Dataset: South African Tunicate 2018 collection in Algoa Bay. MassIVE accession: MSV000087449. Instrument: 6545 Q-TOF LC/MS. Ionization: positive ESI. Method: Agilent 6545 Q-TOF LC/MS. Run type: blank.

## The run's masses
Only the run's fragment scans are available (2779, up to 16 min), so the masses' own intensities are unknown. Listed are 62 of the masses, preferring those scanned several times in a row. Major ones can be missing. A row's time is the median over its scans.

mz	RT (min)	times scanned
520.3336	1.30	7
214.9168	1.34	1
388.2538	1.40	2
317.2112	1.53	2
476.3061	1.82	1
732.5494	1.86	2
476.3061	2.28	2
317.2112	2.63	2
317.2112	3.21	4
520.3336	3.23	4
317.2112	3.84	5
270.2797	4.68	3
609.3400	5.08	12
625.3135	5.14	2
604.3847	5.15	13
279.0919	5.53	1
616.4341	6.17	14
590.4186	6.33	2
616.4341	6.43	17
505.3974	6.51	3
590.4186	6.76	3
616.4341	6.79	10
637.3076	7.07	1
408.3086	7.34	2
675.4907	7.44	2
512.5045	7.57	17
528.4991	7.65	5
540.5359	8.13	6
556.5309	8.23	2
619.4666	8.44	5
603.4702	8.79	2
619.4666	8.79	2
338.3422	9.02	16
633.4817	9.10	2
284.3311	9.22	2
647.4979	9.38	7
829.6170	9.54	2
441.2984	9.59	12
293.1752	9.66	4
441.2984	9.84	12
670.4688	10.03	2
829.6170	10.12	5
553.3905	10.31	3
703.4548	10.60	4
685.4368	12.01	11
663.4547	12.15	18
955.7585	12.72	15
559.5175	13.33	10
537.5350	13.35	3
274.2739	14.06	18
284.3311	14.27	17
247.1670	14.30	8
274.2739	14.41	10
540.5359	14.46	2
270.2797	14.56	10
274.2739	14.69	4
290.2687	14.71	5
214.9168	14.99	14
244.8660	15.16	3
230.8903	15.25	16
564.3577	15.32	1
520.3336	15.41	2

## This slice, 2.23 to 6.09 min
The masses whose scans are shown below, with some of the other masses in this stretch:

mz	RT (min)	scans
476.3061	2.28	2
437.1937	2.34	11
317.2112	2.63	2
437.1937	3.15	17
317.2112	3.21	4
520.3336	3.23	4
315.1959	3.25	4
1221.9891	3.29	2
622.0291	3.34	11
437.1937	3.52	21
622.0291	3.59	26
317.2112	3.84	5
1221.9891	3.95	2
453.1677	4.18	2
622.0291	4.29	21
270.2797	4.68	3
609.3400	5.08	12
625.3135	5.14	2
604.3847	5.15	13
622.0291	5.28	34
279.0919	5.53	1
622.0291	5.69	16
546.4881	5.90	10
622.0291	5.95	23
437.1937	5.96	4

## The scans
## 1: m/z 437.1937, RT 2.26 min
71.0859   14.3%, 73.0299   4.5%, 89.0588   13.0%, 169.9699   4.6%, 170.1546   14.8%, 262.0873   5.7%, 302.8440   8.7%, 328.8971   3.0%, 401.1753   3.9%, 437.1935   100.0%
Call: Tentative composition C24H30NaO6+. This scan alone may not settle the call.

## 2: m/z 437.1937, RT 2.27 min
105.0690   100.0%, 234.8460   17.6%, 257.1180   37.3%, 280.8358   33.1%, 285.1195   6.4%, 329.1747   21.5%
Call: [M+Na]+ of C24H30O6; best candidate, uncertain: Eplerenone, COC(=O)C1CC2=CC(=O)CCC2(C)C23OC2CC2(C)C(CCC24CCC(=O)O4)C13. This scan alone may not settle the call. Estimated probability 0.52.
Assigned peaks:
- 105.0690 C8H9+
- 257.1180 C16H17O3+
- 329.1747 C20H25O4+
Structure candidates for C24H30O6 [M+Na]+, most likely first:
- 52% Eplerenone, COC(=O)C1CC2=CC(=O)CCC2(C)C23OC2CC2(C)C(CCC24CCC(=O)O4)C13
- 48% none of these

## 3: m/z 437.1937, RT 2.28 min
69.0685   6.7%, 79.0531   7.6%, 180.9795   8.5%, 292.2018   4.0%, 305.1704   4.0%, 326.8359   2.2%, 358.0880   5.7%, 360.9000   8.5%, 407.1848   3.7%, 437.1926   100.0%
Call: Tentative composition C24H30NaO6+. This scan alone may not settle the call.

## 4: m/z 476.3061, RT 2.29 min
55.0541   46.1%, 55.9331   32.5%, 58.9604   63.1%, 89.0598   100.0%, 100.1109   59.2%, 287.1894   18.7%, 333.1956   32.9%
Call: Likely decaethylene glycol, OCCOCCOCCOCCOCCOCCOCCOCCOCCOCCO (C20H42O11, [M+NH4]+).

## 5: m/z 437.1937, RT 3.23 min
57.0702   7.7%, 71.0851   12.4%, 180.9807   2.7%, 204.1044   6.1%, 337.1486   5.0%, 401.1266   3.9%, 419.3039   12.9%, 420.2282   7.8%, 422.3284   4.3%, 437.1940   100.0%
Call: Tentative composition C24H30NaO6+. This scan alone may not settle the call.

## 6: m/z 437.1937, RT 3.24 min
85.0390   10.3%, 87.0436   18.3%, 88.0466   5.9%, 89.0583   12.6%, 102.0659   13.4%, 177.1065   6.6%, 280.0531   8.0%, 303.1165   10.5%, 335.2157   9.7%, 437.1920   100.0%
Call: Tentative composition C24H30NaO6+. This scan alone may not settle the call.

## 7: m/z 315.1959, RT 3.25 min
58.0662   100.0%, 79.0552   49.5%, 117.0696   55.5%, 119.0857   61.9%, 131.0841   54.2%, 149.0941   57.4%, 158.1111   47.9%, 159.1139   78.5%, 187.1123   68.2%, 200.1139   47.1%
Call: Fragments with one fitting formula: 119.0857 C9H11+, 117.0696 C9H9+.

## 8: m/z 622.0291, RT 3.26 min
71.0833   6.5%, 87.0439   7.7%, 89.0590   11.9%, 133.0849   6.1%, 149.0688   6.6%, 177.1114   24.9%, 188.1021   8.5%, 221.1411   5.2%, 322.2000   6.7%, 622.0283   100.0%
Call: Fragments with one fitting formula: 89.0590 C4H9O2+, 87.0439 C4H7O2+. Possible markers: 89.0590 (polyethylene glycol unit).

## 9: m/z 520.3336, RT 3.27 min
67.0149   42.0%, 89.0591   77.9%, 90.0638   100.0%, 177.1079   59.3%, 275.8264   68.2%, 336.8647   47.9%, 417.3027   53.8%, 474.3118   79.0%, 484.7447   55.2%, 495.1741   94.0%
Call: The ion is C22H50NO12+. This scan alone may not settle the call. Much of the strong signal is not assigned to this ion.

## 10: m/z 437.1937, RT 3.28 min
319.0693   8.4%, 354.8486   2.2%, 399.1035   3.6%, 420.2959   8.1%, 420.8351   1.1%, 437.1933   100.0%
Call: Tentative composition C24H30NaO6+. This scan alone may not settle the call.

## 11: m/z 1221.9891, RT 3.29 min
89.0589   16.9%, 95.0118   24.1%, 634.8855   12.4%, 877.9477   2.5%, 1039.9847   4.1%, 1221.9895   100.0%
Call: Fragments with one fitting formula: 95.0118 C5H3O2+, 89.0589 C4H9O2+. Possible markers: 89.0589 (polyethylene glycol unit).

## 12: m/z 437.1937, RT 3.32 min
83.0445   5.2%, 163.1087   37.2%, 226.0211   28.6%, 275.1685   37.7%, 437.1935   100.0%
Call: Tentative composition C24H30NaO6+. This scan alone may not settle the call.

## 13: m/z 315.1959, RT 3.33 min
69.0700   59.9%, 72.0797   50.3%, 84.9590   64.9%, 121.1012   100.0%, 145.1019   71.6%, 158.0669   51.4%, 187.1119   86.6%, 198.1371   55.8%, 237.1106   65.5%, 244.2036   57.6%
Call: Fragments with one fitting formula: 145.1019 C11H13+, 121.1012 C9H13+, 69.0700 C5H9+.

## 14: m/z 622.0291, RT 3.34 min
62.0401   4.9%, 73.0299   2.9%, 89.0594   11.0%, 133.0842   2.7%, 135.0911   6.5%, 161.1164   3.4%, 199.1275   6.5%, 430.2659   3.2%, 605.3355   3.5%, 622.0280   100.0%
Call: Fragments with one fitting formula: 135.0911 C8H11N2+, 89.0594 C4H9O2+. Possible markers: 89.0594 (polyethylene glycol unit).

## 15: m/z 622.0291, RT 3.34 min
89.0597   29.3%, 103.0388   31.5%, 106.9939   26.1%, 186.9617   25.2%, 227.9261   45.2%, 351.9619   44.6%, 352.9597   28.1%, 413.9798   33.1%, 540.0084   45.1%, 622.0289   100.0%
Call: Fragments with one fitting formula: 103.0388 C4H7O3+, 89.0597 C4H9O2+. Possible markers: 89.0597 (polyethylene glycol unit).

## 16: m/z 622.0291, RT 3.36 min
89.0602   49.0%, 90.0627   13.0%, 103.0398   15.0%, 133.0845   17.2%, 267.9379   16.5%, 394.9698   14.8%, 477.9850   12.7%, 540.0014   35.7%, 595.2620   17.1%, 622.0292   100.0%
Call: Fragments with one fitting formula: 89.0602 C4H9O2+. Possible markers: 89.0602 (polyethylene glycol unit).

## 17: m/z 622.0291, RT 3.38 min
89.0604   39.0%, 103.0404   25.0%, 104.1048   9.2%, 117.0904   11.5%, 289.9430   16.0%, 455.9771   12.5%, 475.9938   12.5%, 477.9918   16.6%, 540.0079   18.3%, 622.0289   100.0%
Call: Fragments with one fitting formula: 89.0604 C4H9O2+. Possible markers: 89.0604 (polyethylene glycol unit).

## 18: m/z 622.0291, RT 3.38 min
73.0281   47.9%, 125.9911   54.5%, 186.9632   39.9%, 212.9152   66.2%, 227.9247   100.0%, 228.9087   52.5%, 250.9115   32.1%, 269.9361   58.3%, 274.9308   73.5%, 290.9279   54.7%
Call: Fragments with one fitting formula: 73.0281 C3H5O2+.

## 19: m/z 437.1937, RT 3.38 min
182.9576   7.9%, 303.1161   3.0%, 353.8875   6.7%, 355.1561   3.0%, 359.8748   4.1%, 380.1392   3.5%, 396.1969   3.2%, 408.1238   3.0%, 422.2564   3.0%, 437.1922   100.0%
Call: Tentative composition C24H30NaO6+. This scan alone may not settle the call.

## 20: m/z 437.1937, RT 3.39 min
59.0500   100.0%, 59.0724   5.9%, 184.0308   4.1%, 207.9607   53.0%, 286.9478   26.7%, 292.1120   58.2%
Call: Tentative composition C24H30NaO6+. This scan alone may not settle the call. Much of the strong signal is not assigned to this ion.

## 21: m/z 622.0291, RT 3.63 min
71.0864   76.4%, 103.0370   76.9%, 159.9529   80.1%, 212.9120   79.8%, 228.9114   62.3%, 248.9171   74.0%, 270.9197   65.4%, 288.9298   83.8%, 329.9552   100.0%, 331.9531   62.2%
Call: Fragments with one fitting formula: 71.0864 C5H11+.

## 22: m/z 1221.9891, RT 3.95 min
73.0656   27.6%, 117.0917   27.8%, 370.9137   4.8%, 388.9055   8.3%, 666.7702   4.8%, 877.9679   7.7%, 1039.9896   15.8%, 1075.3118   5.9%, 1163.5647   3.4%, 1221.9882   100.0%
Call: Fragments with one fitting formula: 117.0917 C6H13O2+, 73.0656 C4H9O+.

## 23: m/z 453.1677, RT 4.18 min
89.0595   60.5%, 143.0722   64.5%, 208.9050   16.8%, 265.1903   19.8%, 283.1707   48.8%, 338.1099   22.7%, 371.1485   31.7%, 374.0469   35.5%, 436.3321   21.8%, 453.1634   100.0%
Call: Fragments with one fitting formula: 89.0595 C4H9O2+. Possible markers: 89.0595 (polyethylene glycol unit).

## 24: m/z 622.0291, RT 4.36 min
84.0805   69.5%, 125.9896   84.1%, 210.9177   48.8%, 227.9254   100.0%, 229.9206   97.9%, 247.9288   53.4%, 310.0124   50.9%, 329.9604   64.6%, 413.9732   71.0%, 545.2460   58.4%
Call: Fragments with one fitting formula: 84.0805 C5H10N+. Possible markers: 84.0805 (lysine or pipecolate immonium).

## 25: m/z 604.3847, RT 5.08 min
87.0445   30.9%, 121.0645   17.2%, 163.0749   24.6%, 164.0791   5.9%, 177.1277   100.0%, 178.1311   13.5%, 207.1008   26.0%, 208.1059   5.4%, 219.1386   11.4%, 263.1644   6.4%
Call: Likely Cc1cc(CCC(=O)OCCOCCOCCOC(=O)CCc2cc(C)c(O)c(C(C)(C)C)c2)cc(C(C)(C)C)c1O (C34H50O8, [M+NH4]+). Estimated probability 0.84.
Assigned peaks:
- 87.0445 C4H7O2+
- 121.0645 C8H9O+
- 163.0749 C10H11O2+
- 177.1277 C12H17O+
- 207.1008 C12H15O3+
- 219.1386 C14H19O2+
- 263.1644 C16H23O3+
Structure candidates for C34H50O8 [M+NH4]+, most likely first:
- 84% Cc1cc(CCC(=O)OCCOCCOCCOC(=O)CCc2cc(C)c(O)c(C(C)(C)C)c2)cc(C(C)(C)C)c1O
- 16% none of these

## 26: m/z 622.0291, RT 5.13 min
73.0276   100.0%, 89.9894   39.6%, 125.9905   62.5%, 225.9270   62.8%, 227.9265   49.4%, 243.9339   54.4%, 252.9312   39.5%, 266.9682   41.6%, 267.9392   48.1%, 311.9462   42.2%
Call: Fragments with one fitting formula: 73.0276 C3H5O2+.

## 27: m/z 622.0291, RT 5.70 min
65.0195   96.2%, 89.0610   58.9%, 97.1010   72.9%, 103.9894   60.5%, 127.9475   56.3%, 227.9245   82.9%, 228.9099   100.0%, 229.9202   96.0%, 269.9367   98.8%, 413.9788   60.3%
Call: Fragments with one fitting formula: 97.1010 C7H13+.

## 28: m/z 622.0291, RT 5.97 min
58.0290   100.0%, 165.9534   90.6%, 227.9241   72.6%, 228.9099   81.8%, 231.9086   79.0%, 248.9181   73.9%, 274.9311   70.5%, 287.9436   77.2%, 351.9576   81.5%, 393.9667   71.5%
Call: Fragments with one fitting formula: 58.0290 C2H4NO+.

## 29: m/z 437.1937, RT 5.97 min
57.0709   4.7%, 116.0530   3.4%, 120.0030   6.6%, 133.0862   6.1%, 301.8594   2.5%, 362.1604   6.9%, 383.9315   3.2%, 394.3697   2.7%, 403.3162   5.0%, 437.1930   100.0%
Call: Tentative composition C24H30NaO6+. This scan alone may not settle the call.

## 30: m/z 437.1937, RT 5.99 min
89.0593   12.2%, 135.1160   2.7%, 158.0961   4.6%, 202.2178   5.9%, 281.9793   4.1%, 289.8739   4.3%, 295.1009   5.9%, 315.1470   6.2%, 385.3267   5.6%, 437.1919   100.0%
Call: Tentative composition C24H30NaO6+. This scan alone may not settle the call.

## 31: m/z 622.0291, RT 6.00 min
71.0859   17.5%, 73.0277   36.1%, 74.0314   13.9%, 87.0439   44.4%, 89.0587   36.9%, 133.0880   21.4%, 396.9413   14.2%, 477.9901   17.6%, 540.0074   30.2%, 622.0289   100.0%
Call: Fragments with one fitting formula: 87.0439 C4H7O2+, 73.0277 C3H5O2+, 71.0859 C5H11+.

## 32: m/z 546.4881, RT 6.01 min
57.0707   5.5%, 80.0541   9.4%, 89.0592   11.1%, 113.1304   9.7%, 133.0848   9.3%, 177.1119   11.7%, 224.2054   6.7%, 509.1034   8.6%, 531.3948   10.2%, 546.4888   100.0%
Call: Tentative composition C35H64NO3+. This scan alone may not settle the call.

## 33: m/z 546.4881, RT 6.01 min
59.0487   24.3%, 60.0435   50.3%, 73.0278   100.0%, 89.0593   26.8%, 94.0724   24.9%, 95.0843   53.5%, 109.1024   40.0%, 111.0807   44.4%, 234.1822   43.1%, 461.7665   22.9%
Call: Tentative composition C35H64NO3+. Estimated probability 0.81.
Assigned peaks:
- 59.0487 C3H7O+
- 60.0435 C2H6NO+
- 73.0278 C3H5O2+
- 111.0807 C7H11O+

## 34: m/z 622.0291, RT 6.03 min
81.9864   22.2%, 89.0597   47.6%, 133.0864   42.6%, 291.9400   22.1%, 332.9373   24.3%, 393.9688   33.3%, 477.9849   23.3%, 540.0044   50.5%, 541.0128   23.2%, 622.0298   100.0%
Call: Fragments with one fitting formula: 133.0864 C6H13O3+, 89.0597 C4H9O2+. Possible markers: 133.0864 (polyethylene glycol unit), 89.0597 (polyethylene glycol unit).

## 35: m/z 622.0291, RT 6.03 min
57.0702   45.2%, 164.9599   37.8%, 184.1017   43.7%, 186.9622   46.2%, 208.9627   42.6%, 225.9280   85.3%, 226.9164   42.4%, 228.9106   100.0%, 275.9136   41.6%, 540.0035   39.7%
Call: Fragments with one fitting formula: 57.0702 C4H9+.

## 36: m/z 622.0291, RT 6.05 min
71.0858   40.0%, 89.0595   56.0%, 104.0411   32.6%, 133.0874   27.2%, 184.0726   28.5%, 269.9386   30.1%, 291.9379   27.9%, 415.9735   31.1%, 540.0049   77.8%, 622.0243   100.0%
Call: Fragments with one fitting formula: 89.0595 C4H9O2+, 71.0858 C5H11+. Possible markers: 89.0595 (polyethylene glycol unit).

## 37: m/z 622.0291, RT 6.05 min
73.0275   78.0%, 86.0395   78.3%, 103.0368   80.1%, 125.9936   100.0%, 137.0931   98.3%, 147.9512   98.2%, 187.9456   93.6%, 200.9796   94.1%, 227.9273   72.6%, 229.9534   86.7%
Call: Fragments with one fitting formula: 73.0275 C3H5O2+.

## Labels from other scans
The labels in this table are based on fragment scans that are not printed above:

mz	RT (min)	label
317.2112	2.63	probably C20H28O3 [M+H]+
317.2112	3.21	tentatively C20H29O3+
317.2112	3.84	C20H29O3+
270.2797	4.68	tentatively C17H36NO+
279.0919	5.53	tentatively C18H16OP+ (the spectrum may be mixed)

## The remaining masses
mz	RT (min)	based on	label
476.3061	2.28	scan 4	likely decaethylene glycol, C20H42O11 [M+NH4]+, usually a lab contaminant
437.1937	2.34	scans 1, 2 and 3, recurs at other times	tentatively Eplerenone, C24H30O6 [M+Na]+ (perhaps background, or a peak's tail)
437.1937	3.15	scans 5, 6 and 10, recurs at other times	tentatively C24H30NaO6+ (perhaps background, or a peak's tail)
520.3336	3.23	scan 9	probably C22H50NO12+ (the spectrum may be mixed)
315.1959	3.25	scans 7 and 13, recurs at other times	unlabelled (perhaps background, or a peak's tail)
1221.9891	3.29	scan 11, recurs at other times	unlabelled (perhaps background, or a peak's tail)
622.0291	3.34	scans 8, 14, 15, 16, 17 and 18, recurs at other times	unlabelled (perhaps background, or a peak's tail)
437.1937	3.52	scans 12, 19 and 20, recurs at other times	tentatively C24H30NaO6+ (perhaps background, or a peak's tail)
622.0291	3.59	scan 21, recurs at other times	unlabelled (perhaps background, or a peak's tail)
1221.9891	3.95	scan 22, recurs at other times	unlabelled (perhaps background, or a peak's tail)
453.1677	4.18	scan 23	unlabelled
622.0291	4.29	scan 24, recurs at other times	unlabelled (perhaps background, or a peak's tail)
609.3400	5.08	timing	probably [M+Na]+ of the molecule that gives 604.3847 (C34H50O8), usually a lab contaminant
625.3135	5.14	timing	probably [M+K]+ of the molecule that gives 604.3847 (C34H50O8), usually a lab contaminant
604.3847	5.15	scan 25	likely Cc1cc(CCC(=O)OCCOCCOCCOC(=O)CCc2cc(C)c(O)c(C(C)(C)C)c2)cc(C(C)(C)C)c1O, C34H50O8 [M+NH4]+, usually a lab contaminant
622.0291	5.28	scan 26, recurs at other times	unlabelled (perhaps background, or a peak's tail)
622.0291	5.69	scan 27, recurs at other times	unlabelled (perhaps background, or a peak's tail)
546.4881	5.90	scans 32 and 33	tentatively C35H64NO3+
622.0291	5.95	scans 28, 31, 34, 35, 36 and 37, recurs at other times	unlabelled (perhaps background, or a peak's tail)
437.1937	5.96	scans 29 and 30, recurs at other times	tentatively C24H30NaO6+ (perhaps background, or a peak's tail)

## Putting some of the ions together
- At 5.15 min, 3 masses probably come from one molecule, likely Cc1cc(CCC(=O)OCCOCCOCCOC(=O)CCc2cc(C)c(O)c(C(C)(C)C)c2)cc(C(C)(C)C)c1O (C34H50O8), usually a lab contaminant: 604.3847 [M+NH4]+, 609.3400 [M+Na]+ and 625.3135 [M+K]+.